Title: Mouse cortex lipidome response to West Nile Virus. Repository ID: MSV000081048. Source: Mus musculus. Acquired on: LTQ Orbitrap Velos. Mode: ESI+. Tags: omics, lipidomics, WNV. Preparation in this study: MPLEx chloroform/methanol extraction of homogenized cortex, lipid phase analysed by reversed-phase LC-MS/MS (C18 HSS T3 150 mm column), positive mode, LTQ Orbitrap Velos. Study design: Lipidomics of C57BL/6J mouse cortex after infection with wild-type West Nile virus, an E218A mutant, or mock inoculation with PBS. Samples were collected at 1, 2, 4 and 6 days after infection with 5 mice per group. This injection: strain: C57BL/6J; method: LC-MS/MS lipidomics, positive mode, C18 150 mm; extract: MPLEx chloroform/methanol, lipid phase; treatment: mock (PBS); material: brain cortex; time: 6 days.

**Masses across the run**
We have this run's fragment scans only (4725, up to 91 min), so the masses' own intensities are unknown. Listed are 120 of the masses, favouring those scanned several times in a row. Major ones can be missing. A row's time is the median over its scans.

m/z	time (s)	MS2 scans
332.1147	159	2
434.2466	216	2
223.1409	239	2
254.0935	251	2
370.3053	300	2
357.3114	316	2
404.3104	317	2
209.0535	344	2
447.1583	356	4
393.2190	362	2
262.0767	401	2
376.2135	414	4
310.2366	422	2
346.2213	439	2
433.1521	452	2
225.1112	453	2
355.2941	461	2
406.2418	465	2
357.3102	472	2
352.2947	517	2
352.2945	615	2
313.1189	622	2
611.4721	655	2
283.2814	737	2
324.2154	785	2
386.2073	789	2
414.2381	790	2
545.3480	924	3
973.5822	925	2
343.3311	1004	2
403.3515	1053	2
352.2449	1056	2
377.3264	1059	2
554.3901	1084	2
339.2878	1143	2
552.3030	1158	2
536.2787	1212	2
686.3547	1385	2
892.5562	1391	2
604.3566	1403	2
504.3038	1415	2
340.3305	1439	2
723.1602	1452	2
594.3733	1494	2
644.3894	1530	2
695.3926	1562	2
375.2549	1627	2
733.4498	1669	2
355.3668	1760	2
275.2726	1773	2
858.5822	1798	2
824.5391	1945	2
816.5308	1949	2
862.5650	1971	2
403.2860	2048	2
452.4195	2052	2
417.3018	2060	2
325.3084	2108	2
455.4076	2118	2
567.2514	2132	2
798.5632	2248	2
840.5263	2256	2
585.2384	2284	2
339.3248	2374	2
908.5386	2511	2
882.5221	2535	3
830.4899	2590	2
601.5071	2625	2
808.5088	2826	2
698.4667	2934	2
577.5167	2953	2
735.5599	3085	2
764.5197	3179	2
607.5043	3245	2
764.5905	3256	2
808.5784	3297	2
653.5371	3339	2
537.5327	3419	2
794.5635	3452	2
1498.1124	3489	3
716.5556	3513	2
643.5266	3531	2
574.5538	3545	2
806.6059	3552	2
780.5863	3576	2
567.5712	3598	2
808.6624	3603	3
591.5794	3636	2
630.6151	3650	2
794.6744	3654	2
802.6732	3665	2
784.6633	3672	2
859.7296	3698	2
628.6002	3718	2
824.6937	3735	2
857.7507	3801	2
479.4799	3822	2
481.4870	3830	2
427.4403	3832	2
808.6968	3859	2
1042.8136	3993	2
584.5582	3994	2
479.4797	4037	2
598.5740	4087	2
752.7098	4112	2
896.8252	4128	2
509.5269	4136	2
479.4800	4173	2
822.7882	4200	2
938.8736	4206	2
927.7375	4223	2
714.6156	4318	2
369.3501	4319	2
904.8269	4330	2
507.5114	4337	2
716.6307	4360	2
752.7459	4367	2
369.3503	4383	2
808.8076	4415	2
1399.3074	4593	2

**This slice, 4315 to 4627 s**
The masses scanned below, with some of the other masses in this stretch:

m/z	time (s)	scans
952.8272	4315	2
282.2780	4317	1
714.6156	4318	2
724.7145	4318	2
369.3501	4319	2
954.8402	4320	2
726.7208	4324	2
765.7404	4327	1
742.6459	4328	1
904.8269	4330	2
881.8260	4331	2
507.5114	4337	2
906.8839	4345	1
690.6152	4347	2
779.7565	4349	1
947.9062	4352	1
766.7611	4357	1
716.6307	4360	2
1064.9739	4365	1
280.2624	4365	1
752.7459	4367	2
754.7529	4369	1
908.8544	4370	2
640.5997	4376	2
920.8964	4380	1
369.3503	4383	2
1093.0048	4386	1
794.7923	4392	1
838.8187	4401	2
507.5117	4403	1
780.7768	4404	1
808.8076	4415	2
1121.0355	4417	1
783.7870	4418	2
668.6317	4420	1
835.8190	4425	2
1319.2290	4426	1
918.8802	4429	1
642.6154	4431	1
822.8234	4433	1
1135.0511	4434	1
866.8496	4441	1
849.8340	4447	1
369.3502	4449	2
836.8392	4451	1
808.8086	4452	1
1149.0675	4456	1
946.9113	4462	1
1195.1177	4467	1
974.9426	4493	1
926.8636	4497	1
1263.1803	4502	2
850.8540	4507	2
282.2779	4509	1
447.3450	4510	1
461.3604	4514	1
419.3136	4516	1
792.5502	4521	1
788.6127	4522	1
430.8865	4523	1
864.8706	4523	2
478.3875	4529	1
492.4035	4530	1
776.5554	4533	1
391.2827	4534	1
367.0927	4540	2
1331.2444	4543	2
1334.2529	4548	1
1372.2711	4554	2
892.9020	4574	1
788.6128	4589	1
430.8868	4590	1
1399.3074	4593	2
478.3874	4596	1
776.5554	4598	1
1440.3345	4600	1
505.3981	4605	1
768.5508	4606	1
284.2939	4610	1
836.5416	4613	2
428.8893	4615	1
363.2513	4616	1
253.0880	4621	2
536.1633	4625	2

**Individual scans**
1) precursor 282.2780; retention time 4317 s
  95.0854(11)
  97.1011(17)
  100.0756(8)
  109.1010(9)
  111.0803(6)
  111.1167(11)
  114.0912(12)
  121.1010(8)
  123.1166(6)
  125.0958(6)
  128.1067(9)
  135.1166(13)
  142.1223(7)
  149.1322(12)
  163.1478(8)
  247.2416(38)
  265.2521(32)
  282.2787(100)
Tentatively the lipid FA 18:1 amide (C18H35NO, [M+H]+). (p = 0.53).
Peaks:
- 282.2787 = precursor
- 265.2521 = C18H33O+ (NH3 lost)
- 247.2416 = C18H31+ (H2O + NH3 lost)
- 149.1322 = C11H17+
- 142.1223 = C8H16NO+ (C10H20 lost)
- 135.1166 = C10H15+
- 128.1067 = C7H14NO+ (C11H22 lost)
- 125.0958 = C8H13O+ (C10H23N lost)
- 123.1166 = C9H15+ (C9H21NO lost)
- 121.1010 = C9H13+
- 114.0912 = C6H12NO+ (C12H24 lost)
- 111.1167 = C8H15+ (C10H21NO lost)
- 111.0803 = C7H11O+ (C11H25N lost)
- 109.1010 = C8H13+ (C10H23NO lost)
- 100.0756 = C5H10NO+ (C13H26 lost)
- 97.1011 = C7H13+ (C11H23NO lost)
- 95.0854 = C7H11+ (C11H25NO lost)

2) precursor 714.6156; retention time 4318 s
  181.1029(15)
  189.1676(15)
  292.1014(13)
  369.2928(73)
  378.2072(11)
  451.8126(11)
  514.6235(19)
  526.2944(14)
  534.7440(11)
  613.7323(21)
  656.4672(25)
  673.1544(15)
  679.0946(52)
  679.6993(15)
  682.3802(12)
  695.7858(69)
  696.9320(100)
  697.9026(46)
Ion formula probably C49H80NO2+. A better scan would help confirm this.

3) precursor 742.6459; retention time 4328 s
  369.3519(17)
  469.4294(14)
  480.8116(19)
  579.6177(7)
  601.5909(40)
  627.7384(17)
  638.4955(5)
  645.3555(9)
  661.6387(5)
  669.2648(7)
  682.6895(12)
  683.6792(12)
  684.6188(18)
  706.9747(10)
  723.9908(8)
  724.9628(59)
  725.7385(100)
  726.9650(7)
Ion formula probably C51H84NO2+.

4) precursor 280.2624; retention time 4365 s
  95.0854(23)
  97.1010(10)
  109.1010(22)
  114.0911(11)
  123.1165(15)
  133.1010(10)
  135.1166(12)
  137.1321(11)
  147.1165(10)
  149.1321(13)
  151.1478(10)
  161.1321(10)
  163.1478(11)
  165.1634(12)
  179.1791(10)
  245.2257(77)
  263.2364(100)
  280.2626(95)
Tentatively the lipid FA 18:2 amide (C18H33NO, [M+H]+). (p = 0.67).
Peaks:
- 280.2626 = precursor
- 263.2364 = C18H31O+ (NH3 lost)
- 245.2257 = C18H29+ (H2O + NH3 lost)
- 179.1791 = C13H23+ (C5H11NO lost)
- 165.1634 = C12H21+ (C6H13NO lost)
- 163.1478 = C12H19+ (C6H15NO lost)
- 151.1478 = C11H19+ (C7H15NO lost)
- 149.1321 = C11H17+ (C7H17NO lost)
- 147.1165 = C11H15+
- 137.1321 = C10H17+ (C8H17NO lost)
- 135.1166 = C10H15+ (C8H19NO lost)
- 133.1010 = C10H13+
- 123.1165 = C9H15+ (C9H19NO lost)
- 114.0911 = C6H12NO+ (C12H22 lost)
- 109.1010 = C8H13+ (C10H21NO lost)
- 97.1010 = C7H13+ (C11H21NO lost)
- 95.0854 = C7H11+ (C11H23NO lost)

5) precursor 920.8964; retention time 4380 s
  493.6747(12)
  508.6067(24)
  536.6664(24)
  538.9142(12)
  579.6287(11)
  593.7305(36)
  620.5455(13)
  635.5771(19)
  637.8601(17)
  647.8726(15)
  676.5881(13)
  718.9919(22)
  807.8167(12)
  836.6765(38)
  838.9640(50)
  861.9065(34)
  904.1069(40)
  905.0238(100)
Ion formula probably C59H118NO5+.

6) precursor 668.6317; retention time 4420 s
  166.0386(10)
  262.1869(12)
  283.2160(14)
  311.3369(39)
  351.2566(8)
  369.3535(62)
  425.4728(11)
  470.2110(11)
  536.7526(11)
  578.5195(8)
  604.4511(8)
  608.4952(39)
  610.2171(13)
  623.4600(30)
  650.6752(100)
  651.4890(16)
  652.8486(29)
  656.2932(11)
[M+NH4]+ of CE 18:1, C45H78O2 (rule-based lipid annotation).
Peaks:
- 425.4728 = C29H61O+

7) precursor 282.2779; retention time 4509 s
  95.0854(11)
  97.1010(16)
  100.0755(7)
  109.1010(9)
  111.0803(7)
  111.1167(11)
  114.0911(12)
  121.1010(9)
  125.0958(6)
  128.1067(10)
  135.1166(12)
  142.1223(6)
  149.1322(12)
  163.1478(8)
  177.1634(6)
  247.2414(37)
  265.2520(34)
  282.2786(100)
Tentatively the lipid FA 18:1 amide (C18H35NO, [M+H]+). (p = 0.50).
Peaks:
- 282.2786 = precursor
- 265.2520 = C18H33O+ (NH3 lost)
- 247.2414 = C18H31+ (H2O + NH3 lost)
- 149.1322 = C11H17+
- 142.1223 = C8H16NO+ (C10H20 lost)
- 135.1166 = C10H15+
- 128.1067 = C7H14NO+ (C11H22 lost)
- 125.0958 = C8H13O+ (C10H23N lost)
- 121.1010 = C9H13+
- 114.0911 = C6H12NO+ (C12H24 lost)
- 111.1167 = C8H15+ (C10H21NO lost)
- 111.0803 = C7H11O+ (C11H25N lost)
- 109.1010 = C8H13+ (C10H23NO lost)
- 100.0755 = C5H10NO+ (C13H26 lost)
- 97.1010 = C7H13+ (C11H23NO lost)
- 95.0854 = C7H11+ (C11H25NO lost)

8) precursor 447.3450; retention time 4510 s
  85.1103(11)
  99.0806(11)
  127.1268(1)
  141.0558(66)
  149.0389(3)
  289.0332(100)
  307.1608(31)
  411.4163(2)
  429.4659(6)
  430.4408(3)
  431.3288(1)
Ion C28H47O4+, likely [M+H]+ of C28H46O4; structure open. Much of the strong signal is not assigned to this ion.

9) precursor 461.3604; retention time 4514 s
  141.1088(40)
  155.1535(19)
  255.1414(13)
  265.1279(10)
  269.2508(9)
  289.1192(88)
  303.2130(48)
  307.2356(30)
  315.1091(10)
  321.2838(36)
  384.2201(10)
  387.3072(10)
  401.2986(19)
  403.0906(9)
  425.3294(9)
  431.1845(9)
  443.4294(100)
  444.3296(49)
Ion formula probably C29H49O4+. Another ion of the same compound would help confirm this. Much of the strong signal is not assigned to this ion.

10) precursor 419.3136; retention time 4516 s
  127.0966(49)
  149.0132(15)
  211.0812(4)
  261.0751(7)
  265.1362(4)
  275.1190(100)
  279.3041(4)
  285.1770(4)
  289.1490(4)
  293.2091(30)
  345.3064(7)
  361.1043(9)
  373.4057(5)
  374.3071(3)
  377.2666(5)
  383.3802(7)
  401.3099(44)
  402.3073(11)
Ion formula probably C26H43O4+. Much of the strong signal is not assigned to this ion.

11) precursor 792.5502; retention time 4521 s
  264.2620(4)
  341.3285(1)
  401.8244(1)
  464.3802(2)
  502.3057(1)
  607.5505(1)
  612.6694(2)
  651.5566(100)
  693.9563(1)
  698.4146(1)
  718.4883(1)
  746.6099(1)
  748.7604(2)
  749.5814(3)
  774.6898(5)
Ion formula probably C45H79NO8P+.

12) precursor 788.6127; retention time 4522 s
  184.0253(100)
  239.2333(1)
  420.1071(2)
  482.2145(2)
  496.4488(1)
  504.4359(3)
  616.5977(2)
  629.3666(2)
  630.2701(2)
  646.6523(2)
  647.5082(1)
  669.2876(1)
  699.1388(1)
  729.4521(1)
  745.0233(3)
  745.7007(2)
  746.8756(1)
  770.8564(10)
Ion formula probably C44H87NO8P+. A better scan would help confirm this.

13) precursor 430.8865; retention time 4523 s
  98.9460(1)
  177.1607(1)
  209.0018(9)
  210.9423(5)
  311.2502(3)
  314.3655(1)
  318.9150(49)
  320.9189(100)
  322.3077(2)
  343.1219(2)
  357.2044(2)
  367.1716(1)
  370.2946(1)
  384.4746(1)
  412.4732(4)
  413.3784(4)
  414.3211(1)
Ion formula probably C9H16Cl6O4P+. The selected precursor is its M+2 isotope peak.

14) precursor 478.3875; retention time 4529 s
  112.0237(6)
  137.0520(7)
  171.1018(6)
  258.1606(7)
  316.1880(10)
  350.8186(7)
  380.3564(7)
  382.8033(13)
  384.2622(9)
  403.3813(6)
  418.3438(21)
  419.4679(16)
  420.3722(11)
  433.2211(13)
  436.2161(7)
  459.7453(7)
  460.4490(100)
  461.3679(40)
Ion formula probably C29H52NO4+.

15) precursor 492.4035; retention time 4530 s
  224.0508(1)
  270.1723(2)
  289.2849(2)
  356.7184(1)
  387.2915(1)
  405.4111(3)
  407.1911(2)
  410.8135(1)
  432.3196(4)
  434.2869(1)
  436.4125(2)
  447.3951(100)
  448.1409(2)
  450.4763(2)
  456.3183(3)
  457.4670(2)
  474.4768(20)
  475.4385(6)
Ion formula probably C30H54NO4+. A better scan would help confirm this. Much of the strong signal is not assigned to this ion.

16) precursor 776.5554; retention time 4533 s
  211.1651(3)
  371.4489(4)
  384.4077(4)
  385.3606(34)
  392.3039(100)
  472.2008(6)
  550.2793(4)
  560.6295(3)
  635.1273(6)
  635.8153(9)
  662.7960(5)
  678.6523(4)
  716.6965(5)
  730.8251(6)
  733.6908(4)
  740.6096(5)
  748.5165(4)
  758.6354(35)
Likely the lipid PE 40:5 (C45H80NO8P, [M+H-H2O]+). (p = 0.72)

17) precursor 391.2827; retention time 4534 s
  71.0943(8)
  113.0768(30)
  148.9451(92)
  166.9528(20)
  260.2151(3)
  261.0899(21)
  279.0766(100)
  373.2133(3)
Ion formula probably C24H39O4+. A better scan would help confirm this. Much of the strong signal is not assigned to this ion.

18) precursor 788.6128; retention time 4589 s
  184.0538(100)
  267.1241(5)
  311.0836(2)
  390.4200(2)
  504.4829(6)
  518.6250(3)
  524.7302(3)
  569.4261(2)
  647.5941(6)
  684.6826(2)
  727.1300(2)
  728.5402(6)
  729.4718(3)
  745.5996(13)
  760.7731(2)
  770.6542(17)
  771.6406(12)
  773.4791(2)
Ion formula probably C44H87NO8P+.

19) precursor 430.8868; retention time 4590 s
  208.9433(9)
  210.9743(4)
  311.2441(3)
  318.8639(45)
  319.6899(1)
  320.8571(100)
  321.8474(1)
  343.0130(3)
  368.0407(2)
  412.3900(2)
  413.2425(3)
Reads as inorganic or metal-containing ion. (p = 0.80)

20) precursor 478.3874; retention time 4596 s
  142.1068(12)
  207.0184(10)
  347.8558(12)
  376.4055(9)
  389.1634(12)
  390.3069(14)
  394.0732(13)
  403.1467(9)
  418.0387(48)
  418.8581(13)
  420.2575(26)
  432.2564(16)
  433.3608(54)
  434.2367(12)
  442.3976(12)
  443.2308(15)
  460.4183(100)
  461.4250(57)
Ion formula probably C29H52NO4+.

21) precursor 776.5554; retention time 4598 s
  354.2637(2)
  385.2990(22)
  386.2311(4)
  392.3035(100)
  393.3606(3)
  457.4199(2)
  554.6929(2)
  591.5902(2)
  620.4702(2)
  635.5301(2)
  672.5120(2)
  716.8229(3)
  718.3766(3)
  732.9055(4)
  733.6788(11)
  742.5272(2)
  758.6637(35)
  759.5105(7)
Ion formula probably C45H79NO7P+. (p = 0.75) Likely class: Glycerophospholipids. A better scan would help confirm this.

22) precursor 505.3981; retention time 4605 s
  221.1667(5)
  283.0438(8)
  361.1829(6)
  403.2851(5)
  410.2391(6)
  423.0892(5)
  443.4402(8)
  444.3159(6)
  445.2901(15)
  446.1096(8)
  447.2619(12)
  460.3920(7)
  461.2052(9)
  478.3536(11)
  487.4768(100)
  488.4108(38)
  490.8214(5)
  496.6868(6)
Ion formula probably C30H53N2O4+. A better scan would help confirm this. Much of the strong signal is not assigned to this ion.

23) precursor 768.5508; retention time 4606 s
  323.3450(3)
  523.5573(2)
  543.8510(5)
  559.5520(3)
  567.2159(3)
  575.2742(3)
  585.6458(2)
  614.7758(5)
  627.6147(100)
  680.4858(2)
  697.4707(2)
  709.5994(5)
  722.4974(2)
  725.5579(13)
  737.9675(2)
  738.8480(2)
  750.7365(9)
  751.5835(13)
Ion formula probably C43H79NO8P+. Much of the strong signal is not assigned to this ion.

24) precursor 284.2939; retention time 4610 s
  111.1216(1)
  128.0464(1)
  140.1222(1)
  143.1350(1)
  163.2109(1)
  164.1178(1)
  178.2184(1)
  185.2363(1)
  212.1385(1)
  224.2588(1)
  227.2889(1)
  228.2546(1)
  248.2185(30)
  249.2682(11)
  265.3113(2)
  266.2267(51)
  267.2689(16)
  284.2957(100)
Ion formula probably C18H38NO+.

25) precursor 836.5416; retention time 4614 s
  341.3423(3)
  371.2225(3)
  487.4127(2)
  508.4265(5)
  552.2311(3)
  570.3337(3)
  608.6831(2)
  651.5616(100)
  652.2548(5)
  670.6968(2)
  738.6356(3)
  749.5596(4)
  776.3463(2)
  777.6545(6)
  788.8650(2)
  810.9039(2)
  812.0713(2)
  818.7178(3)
Ion formula probably C46H79NO10P+. (p = 0.90) Likely class: Glycerophospholipids. A better scan would help confirm this.

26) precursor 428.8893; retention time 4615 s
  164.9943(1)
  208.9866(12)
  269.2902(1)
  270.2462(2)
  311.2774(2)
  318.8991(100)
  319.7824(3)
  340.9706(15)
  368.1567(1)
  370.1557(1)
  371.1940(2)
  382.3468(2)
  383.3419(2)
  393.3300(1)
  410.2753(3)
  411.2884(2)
Reads as inorganic or metal-containing ion. (p = 0.80)

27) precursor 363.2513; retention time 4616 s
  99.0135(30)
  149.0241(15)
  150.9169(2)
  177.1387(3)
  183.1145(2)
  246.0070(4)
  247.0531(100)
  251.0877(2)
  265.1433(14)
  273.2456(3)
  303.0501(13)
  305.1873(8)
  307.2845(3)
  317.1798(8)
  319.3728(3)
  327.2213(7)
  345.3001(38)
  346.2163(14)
Ion formula probably C22H35O4+. Much of the strong signal is not assigned to this ion.

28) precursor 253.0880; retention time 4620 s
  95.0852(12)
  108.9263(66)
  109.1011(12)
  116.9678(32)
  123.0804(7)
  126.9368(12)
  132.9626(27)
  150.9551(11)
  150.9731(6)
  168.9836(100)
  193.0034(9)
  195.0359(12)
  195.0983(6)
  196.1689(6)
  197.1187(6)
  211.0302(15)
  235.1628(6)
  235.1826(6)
Low-mass fragments fit 123.0804 C8H11O+, 109.1011 C8H13+, 95.0852 C7H11+. Formula: undetermined. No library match.

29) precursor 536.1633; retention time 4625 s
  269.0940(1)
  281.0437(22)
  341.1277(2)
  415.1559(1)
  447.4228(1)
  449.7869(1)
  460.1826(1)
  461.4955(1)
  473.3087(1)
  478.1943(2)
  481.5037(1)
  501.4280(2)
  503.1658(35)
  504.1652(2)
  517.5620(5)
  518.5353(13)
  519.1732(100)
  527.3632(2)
Reads as siloxane background ion. A better scan would help confirm this. (p = 0.93)

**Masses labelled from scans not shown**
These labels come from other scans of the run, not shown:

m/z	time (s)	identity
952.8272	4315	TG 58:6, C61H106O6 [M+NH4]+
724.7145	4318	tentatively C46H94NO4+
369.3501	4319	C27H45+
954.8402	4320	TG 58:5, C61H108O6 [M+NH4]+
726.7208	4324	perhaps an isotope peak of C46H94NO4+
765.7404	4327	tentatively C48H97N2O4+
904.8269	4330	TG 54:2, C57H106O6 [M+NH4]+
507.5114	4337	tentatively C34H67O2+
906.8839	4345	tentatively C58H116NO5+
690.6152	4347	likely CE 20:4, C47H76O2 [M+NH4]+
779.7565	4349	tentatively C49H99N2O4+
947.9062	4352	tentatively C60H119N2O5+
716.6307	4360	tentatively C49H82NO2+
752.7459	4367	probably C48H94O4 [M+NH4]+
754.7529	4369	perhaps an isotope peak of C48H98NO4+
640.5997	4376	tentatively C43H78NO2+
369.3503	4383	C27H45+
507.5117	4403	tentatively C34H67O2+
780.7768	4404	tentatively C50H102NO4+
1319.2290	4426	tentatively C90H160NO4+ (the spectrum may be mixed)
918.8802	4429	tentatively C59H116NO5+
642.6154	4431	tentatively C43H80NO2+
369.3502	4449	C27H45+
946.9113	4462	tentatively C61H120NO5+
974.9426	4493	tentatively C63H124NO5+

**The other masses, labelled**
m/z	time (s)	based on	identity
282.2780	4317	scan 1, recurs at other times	tentatively FA 18:1 amide, C18H35NO [M+H]+, usually a lab contaminant (perhaps background, or a peak's tail)
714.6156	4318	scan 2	tentatively C49H80NO2+
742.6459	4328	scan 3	tentatively C51H84NO2+
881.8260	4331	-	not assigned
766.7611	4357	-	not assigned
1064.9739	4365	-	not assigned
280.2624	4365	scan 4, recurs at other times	tentatively FA 18:2 amide, C18H33NO [M+H]+ (perhaps background, or a peak's tail)
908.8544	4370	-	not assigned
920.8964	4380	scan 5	tentatively C59H118NO5+
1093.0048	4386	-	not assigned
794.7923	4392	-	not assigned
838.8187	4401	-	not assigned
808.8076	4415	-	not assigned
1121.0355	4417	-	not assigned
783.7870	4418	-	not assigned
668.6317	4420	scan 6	CE 18:1, C45H78O2 [M+NH4]+
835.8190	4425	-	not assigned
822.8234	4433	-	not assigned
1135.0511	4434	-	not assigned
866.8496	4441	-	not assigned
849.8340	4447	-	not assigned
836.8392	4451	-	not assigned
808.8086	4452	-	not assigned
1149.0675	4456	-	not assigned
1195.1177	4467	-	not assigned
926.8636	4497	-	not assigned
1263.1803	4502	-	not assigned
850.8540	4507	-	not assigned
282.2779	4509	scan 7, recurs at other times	tentatively FA 18:1 amide, C18H35NO [M+H]+, usually a lab contaminant (perhaps background, or a peak's tail)
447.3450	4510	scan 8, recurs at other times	probably C28H46O4 [M+H]+ (the spectrum may be mixed) (perhaps background, or a peak's tail)
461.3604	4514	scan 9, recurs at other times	tentatively C29H49O4+ (the spectrum may be mixed) (perhaps background, or a peak's tail)
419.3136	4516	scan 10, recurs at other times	tentatively C26H43O4+ (the spectrum may be mixed) (perhaps background, or a peak's tail)
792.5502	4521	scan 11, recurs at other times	tentatively C45H79NO8P+ (perhaps background, or a peak's tail)
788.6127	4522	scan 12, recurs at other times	tentatively C44H87NO8P+ (perhaps background, or a peak's tail)
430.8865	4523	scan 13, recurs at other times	perhaps an isotope peak of C9H16Cl6O4P+ (perhaps background, or a peak's tail)
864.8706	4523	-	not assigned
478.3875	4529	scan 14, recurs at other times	tentatively C29H52NO4+ (perhaps background, or a peak's tail)
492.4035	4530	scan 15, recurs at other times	tentatively C30H54NO4+ (the spectrum may be mixed) (perhaps background, or a peak's tail)
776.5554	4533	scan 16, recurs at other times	likely PE 40:5, C45H80NO8P [M+H-H2O]+ (perhaps background, or a peak's tail)
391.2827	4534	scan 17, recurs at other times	tentatively C24H39O4+ (the spectrum may be mixed) (perhaps background, or a peak's tail)
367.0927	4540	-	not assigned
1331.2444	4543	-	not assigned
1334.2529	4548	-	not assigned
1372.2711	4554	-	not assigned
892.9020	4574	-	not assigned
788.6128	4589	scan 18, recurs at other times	tentatively C44H87NO8P+ (perhaps background, or a peak's tail)
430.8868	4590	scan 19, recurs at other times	probably an inorganic or metal-containing ion (perhaps background, or a peak's tail)
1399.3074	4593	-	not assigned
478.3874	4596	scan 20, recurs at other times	tentatively C29H52NO4+ (perhaps background, or a peak's tail)
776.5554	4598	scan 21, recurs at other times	tentatively C45H79NO7P+ (perhaps background, or a peak's tail)
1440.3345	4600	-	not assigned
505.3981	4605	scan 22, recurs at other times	tentatively C30H53N2O4+ (the spectrum may be mixed) (perhaps background, or a peak's tail)
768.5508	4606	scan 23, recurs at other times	tentatively C43H79NO8P+ (the spectrum may be mixed) (perhaps background, or a peak's tail)
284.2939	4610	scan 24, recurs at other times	tentatively C18H38NO+ (perhaps background, or a peak's tail)
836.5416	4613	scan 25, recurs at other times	tentatively C46H79NO10P+ (perhaps background, or a peak's tail)
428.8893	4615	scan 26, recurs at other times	probably an inorganic or metal-containing ion (perhaps background, or a peak's tail)
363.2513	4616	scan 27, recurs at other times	tentatively C22H35O4+ (the spectrum may be mixed) (perhaps background, or a peak's tail)
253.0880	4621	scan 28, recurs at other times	not assigned (perhaps background, or a peak's tail)
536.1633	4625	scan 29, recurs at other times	probably a siloxane background ion (perhaps background, or a peak's tail)